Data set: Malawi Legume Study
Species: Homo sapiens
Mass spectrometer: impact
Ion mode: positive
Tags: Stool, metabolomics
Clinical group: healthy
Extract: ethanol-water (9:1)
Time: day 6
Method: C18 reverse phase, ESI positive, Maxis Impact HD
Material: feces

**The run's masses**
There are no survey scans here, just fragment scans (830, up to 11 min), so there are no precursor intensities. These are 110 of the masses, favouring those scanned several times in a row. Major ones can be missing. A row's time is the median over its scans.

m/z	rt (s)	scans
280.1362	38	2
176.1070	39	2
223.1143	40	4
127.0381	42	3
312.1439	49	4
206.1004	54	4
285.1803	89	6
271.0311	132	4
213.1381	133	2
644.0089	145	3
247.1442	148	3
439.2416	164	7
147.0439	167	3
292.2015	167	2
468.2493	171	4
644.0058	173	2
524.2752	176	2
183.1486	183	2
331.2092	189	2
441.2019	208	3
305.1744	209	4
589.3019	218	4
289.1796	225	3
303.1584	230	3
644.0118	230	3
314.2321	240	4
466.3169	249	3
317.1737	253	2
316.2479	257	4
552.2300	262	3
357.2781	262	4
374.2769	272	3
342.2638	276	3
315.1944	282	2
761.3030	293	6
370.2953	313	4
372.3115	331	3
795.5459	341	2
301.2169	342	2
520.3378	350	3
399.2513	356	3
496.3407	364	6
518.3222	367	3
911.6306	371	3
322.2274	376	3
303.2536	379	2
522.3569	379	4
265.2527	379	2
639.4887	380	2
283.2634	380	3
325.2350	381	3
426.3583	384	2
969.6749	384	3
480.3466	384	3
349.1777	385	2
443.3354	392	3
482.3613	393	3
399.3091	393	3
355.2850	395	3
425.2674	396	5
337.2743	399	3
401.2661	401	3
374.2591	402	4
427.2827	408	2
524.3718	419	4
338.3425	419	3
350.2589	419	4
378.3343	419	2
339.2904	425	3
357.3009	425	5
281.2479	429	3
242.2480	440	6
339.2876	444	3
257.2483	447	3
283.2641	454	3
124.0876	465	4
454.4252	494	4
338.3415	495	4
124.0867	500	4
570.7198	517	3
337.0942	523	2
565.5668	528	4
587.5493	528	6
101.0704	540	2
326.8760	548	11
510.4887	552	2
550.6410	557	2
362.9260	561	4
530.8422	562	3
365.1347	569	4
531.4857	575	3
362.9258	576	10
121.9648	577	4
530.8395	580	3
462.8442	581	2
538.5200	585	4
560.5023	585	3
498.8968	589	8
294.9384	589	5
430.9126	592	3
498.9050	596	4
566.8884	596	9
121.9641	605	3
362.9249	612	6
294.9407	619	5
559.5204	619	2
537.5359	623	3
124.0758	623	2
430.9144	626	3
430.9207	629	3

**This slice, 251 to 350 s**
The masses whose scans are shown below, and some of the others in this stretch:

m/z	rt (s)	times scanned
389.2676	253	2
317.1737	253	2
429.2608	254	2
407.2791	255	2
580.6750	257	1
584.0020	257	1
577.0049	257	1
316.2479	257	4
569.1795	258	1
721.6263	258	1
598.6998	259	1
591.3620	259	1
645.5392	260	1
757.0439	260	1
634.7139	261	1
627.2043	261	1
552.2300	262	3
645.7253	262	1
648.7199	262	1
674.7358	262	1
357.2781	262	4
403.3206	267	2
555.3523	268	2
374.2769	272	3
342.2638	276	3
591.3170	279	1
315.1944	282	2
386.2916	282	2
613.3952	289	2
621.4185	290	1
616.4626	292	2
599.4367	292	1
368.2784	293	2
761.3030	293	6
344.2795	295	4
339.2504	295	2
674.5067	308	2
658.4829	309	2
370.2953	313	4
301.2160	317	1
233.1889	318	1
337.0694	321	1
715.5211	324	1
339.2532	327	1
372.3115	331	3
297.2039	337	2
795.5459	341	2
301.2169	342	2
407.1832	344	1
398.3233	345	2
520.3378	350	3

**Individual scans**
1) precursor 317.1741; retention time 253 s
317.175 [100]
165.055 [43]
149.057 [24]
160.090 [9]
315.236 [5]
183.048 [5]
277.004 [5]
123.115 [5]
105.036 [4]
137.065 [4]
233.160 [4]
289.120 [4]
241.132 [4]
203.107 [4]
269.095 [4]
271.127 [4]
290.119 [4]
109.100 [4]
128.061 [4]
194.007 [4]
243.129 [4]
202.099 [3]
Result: Tentative composition C19H25O4+.

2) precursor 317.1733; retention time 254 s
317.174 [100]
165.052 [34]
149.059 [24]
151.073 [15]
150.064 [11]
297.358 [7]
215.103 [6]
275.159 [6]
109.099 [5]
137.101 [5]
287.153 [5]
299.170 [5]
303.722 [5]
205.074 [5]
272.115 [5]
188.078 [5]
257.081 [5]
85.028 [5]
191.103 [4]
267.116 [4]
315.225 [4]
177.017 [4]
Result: Losses from the precursor: C2H7N to 272.115. Formula: undetermined. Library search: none.

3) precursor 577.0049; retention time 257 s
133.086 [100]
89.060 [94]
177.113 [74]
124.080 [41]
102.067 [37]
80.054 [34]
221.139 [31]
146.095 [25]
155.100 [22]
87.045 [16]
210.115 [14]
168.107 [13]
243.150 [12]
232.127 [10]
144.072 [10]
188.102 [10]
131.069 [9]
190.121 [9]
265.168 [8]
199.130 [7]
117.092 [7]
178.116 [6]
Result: By mass alone: 117.092 C6H13O2+, 89.060 C4H9O2+, 87.045 C4H7O2+. Formula: undetermined. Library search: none.

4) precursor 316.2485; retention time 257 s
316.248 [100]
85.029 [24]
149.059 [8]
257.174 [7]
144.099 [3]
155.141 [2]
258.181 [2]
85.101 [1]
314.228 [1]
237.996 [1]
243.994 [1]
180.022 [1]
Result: Composition C17H34NO4+; not identified further.
Annotated peaks: 316.248 = C17H34NO4+ (precursor); 257.174 = C14H25O4+ loss of C3H9N; 149.059 = C9H9O2+; 85.101 = C6H13+; 85.029 = C4H5O2+

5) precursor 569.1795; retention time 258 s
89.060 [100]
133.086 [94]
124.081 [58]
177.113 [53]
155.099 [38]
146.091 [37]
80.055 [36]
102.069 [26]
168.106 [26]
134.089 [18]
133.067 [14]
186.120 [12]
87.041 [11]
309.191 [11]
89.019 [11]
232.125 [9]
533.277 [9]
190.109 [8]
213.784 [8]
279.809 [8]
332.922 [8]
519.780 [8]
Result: Tentative composition C31H30NaO9+. This ion alone may not settle the call. Some main peaks are unassigned, so the spectrum may be mixed.

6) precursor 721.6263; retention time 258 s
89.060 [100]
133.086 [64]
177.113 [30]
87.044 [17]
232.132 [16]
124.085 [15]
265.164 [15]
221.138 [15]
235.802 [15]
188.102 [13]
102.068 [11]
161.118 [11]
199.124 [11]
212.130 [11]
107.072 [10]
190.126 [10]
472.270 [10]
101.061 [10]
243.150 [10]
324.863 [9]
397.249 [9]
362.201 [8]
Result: By mass alone: 89.060 C4H9O2+, 87.044 C4H7O2+. Formula: undetermined. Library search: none.

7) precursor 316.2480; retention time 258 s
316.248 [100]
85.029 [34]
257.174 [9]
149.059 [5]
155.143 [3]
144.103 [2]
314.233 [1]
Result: CAR 10:0, C17H33NO4, [M+H]+; acylcarnitine by its class-specific fragments. Branching and the place of the chain on the backbone are not determined.
Annotated peaks: 316.248 = C17H34NO4+ (precursor); 257.174 = C14H25O4+ loss of C3H9N; 155.143 = C10H19O+ loss of C7H15NO3; 149.059 = C9H9O2+; 85.029 = C4H5O2+

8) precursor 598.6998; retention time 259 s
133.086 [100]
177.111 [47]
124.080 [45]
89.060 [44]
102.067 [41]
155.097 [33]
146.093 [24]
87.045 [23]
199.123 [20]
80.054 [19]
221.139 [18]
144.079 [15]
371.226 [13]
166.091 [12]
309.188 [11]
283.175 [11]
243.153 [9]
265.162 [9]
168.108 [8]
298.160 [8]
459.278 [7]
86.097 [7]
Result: By mass alone: 89.060 C4H9O2+, 87.045 C4H7O2+, 86.097 C5H12N+. Formula: undetermined. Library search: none.

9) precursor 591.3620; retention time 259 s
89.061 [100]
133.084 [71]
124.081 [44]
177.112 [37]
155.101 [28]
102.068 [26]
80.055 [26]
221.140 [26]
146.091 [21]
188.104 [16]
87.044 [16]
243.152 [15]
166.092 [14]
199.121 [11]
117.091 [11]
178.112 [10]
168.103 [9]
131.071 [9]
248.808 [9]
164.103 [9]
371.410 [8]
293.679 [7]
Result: Likely HO-PEG13-OH, OCCOCCOCCOCCOCCOCCOCCOCCOCCOCCOCCOCCOCCO (C26H54O14, [M+H]+). Class: Organooxygen compounds.
Chance of each structure for C26H54O14 [M+H]+: 82% HO-PEG13-OH, OCCOCCOCCOCCOCCOCCOCCOCCOCCOCCOCCOCCOCCO; 18% not listed
Annotated peaks: 221.140 = C10H21O5+ (*CCOCCOCCOCCOCCO); 177.112 = C8H17O4+ (*CCOCCOCCOCCO); 131.071 = C6H11O3+; 117.091 = C6H13O2+; 89.061 = C4H9O2+ (*CCOCCO); 87.044 = C4H7O2+

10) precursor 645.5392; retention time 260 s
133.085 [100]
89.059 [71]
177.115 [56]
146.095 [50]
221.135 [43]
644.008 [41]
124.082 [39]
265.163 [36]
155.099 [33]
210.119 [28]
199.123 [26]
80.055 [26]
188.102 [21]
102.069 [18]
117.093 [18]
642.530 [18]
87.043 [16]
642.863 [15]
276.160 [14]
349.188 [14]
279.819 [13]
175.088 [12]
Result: By mass alone: 89.059 C4H9O2+, 87.043 C4H7O2+. Formula: undetermined. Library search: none.

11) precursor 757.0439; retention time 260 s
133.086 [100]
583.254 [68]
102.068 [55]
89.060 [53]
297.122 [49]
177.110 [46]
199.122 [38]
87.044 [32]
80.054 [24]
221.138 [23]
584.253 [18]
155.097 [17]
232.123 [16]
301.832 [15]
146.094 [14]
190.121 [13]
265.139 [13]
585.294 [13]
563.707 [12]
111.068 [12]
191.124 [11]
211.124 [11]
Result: By mass alone: 89.060 C4H9O2+, 87.044 C4H7O2+. Formula: undetermined. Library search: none.

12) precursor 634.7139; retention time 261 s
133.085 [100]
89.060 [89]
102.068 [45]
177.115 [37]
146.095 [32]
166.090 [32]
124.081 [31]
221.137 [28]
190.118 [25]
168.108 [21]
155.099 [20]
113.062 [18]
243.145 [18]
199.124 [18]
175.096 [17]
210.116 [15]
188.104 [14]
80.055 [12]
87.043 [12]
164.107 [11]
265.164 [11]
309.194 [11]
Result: By mass alone: 89.060 C4H9O2+, 87.043 C4H7O2+. Formula: undetermined. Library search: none.

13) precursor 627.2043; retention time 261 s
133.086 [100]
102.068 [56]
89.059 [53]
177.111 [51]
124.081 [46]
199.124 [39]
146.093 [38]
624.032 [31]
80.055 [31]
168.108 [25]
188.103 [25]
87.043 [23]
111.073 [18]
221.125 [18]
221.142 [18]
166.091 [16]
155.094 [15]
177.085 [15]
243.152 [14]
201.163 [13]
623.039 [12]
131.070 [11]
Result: By mass alone: 89.059 C4H9O2+, 87.043 C4H7O2+. Formula: undetermined. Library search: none.

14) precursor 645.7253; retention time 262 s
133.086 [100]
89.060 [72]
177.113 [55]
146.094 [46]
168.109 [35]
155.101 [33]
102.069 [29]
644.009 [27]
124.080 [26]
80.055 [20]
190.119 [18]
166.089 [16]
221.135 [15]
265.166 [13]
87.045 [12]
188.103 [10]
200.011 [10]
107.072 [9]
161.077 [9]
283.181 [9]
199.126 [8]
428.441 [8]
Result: By mass alone: 89.060 C4H9O2+, 87.045 C4H7O2+. Formula: undetermined. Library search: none.

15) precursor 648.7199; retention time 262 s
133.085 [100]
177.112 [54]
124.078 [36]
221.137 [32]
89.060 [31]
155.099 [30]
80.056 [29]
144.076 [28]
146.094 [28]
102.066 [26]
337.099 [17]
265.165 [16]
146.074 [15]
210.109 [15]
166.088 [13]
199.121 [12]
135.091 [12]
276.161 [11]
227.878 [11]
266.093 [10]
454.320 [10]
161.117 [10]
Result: By mass alone: 135.091 C8H11N2+, 89.060 C4H9O2+. Formula: undetermined. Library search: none.

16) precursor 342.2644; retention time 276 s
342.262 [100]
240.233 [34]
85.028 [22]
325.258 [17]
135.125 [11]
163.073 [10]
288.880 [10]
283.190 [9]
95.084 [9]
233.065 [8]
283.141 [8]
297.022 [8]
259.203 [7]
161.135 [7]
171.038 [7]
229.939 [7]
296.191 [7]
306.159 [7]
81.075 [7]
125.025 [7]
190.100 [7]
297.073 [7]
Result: Lipid: CAR 12:1 (C19H35NO4, [M+H]+).
Annotated peaks: 342.262 = C19H36NO4+ (precursor); 283.190 = C16H27O4+ loss of C3H9N; 240.233 = C15H30NO+ loss of C4H6O3; 85.028 = C4H5O2+

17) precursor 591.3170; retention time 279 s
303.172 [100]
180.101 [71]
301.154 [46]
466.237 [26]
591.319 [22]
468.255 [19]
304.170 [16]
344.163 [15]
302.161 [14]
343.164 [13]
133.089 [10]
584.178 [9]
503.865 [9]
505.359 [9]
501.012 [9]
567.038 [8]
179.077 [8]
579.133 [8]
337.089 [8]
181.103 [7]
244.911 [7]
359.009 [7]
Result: Tentative composition C33H43N4O6+.
Annotated peaks: 591.319 = C33H43N4O6+ (precursor); 468.255 = C31H34NO3+ loss of C2H9N3O3; 304.170 = C21H22NO+; 303.172 = C17H23N2O3+; 301.154 = C17H21N2O3+; 180.101 = C10H14NO2+; 179.077 = C4H11N4O4+

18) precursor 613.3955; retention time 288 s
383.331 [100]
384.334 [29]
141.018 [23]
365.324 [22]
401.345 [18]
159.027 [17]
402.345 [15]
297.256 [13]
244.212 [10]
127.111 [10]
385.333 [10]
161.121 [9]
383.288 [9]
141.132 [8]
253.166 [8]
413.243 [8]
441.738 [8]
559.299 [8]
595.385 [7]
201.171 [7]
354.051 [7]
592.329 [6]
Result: Composition C33H57O10+; not identified further.
Chance of each structure for C33H56O10 [M+H]+: 19% cholestane-3,7,12,25-tetrol-3-glucuronide, CC(CCCC(C)(C)O)C1CCC2C3C(O)CC4CC(OC5OC(C(=O)O)C(O)C(O)C5O)CCC4(C)C3CC(O)C12C; 81% not listed
Annotated peaks: 595.385 = C33H55O9+ loss of H2O; 383.331 = C27H43O+; 297.256 = C22H33+; 253.166 = C11H25O6+; 141.018 = C6H5O4+; 127.111 = C8H15O+

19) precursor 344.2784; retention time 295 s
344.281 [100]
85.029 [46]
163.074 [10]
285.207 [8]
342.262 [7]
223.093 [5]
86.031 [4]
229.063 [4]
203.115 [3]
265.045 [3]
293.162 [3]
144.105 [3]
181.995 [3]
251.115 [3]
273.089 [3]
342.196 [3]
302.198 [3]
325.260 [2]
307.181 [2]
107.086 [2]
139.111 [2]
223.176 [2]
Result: Composition C19H38NO4+; not identified further.
Annotated peaks: 344.281 = C19H38NO4+ (precursor); 285.207 = C16H29O4+ loss of C3H9N; 139.111 = C9H15O+; 107.086 = C8H11+; 85.029 = C4H5O2+

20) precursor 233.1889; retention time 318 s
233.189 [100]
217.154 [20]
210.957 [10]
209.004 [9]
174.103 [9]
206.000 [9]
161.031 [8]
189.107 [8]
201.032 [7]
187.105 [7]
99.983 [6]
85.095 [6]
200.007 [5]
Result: Tentative composition C16H25O+. A better scan would help confirm this.

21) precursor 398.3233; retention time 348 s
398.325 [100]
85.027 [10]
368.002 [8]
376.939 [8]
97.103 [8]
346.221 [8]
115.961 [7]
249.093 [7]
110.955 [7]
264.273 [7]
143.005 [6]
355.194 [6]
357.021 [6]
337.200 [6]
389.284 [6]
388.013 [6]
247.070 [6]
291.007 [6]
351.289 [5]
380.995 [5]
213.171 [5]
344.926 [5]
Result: Tentative composition C23H44NO4+. A better scan would help confirm this.

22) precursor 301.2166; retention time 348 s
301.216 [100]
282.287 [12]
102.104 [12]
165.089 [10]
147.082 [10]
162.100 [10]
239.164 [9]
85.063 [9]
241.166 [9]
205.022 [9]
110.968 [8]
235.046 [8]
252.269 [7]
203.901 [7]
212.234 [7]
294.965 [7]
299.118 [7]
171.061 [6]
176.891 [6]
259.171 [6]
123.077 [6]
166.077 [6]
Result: Tentative composition C20H29O2+.

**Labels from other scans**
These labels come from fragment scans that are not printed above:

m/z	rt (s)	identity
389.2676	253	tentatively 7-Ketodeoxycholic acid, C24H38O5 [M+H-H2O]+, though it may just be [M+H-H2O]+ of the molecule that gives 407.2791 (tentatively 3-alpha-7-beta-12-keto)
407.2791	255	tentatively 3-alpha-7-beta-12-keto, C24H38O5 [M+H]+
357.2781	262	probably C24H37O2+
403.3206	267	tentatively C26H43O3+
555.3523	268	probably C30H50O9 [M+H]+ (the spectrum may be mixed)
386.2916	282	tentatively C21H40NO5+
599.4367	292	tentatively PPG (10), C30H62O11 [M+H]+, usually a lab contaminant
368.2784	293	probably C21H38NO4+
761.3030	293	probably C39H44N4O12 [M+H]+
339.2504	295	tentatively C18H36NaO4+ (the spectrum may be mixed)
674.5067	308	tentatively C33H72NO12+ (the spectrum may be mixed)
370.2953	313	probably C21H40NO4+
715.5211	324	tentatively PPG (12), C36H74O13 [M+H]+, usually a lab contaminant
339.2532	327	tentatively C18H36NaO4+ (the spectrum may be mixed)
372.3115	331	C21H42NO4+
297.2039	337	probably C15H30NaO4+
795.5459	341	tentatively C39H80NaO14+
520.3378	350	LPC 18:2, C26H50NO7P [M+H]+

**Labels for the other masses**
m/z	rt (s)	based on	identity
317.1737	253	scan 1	tentatively C19H25O4+
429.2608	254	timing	probably [M+Na]+ of the molecule that gives 407.2791 (tentatively 3-alpha-7-beta-12-keto)
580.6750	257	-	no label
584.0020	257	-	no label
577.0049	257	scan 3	no label
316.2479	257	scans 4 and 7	CAR 10:0, C17H33NO4 [M+H]+
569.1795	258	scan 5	tentatively C31H30NaO9+ (the spectrum may be mixed)
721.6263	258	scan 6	no label
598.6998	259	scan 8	no label
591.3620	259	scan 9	likely HO-PEG13-OH, C26H54O14 [M+H]+, usually a lab contaminant
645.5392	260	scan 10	no label
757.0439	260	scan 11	no label
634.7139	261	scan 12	no label
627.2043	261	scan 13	no label
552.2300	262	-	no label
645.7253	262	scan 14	no label
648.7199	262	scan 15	no label
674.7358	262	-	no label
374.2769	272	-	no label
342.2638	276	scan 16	CAR 12:1, C19H35NO4 [M+H]+
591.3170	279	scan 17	tentatively C33H43N4O6+
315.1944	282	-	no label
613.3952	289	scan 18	C33H57O10+
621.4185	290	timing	probably [M+Na]+ of the molecule that gives 599.4367 (tentatively PPG (10)), usually a lab contaminant
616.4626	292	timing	probably [M+NH4]+ of the molecule that gives 599.4367 (tentatively PPG (10)), usually a lab contaminant
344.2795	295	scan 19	C19H38NO4+
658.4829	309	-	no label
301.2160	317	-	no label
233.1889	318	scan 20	tentatively C16H25O+
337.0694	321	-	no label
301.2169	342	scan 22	tentatively C20H29O2+
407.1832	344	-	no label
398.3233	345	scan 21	tentatively C23H44NO4+

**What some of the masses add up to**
- At 255 s, 2 masses probably come from one molecule, tentatively 3-alpha-7-beta-12-keto (C24H38O5): 407.2791 [M+H]+ and 429.2608 [M+Na]+.
- At 292 s, 3 masses probably come from one molecule, tentatively PPG (10) (C30H62O11), usually a lab contaminant: 599.4367 [M+H]+, 621.4185 [M+Na]+ and 616.4626 [M+NH4]+.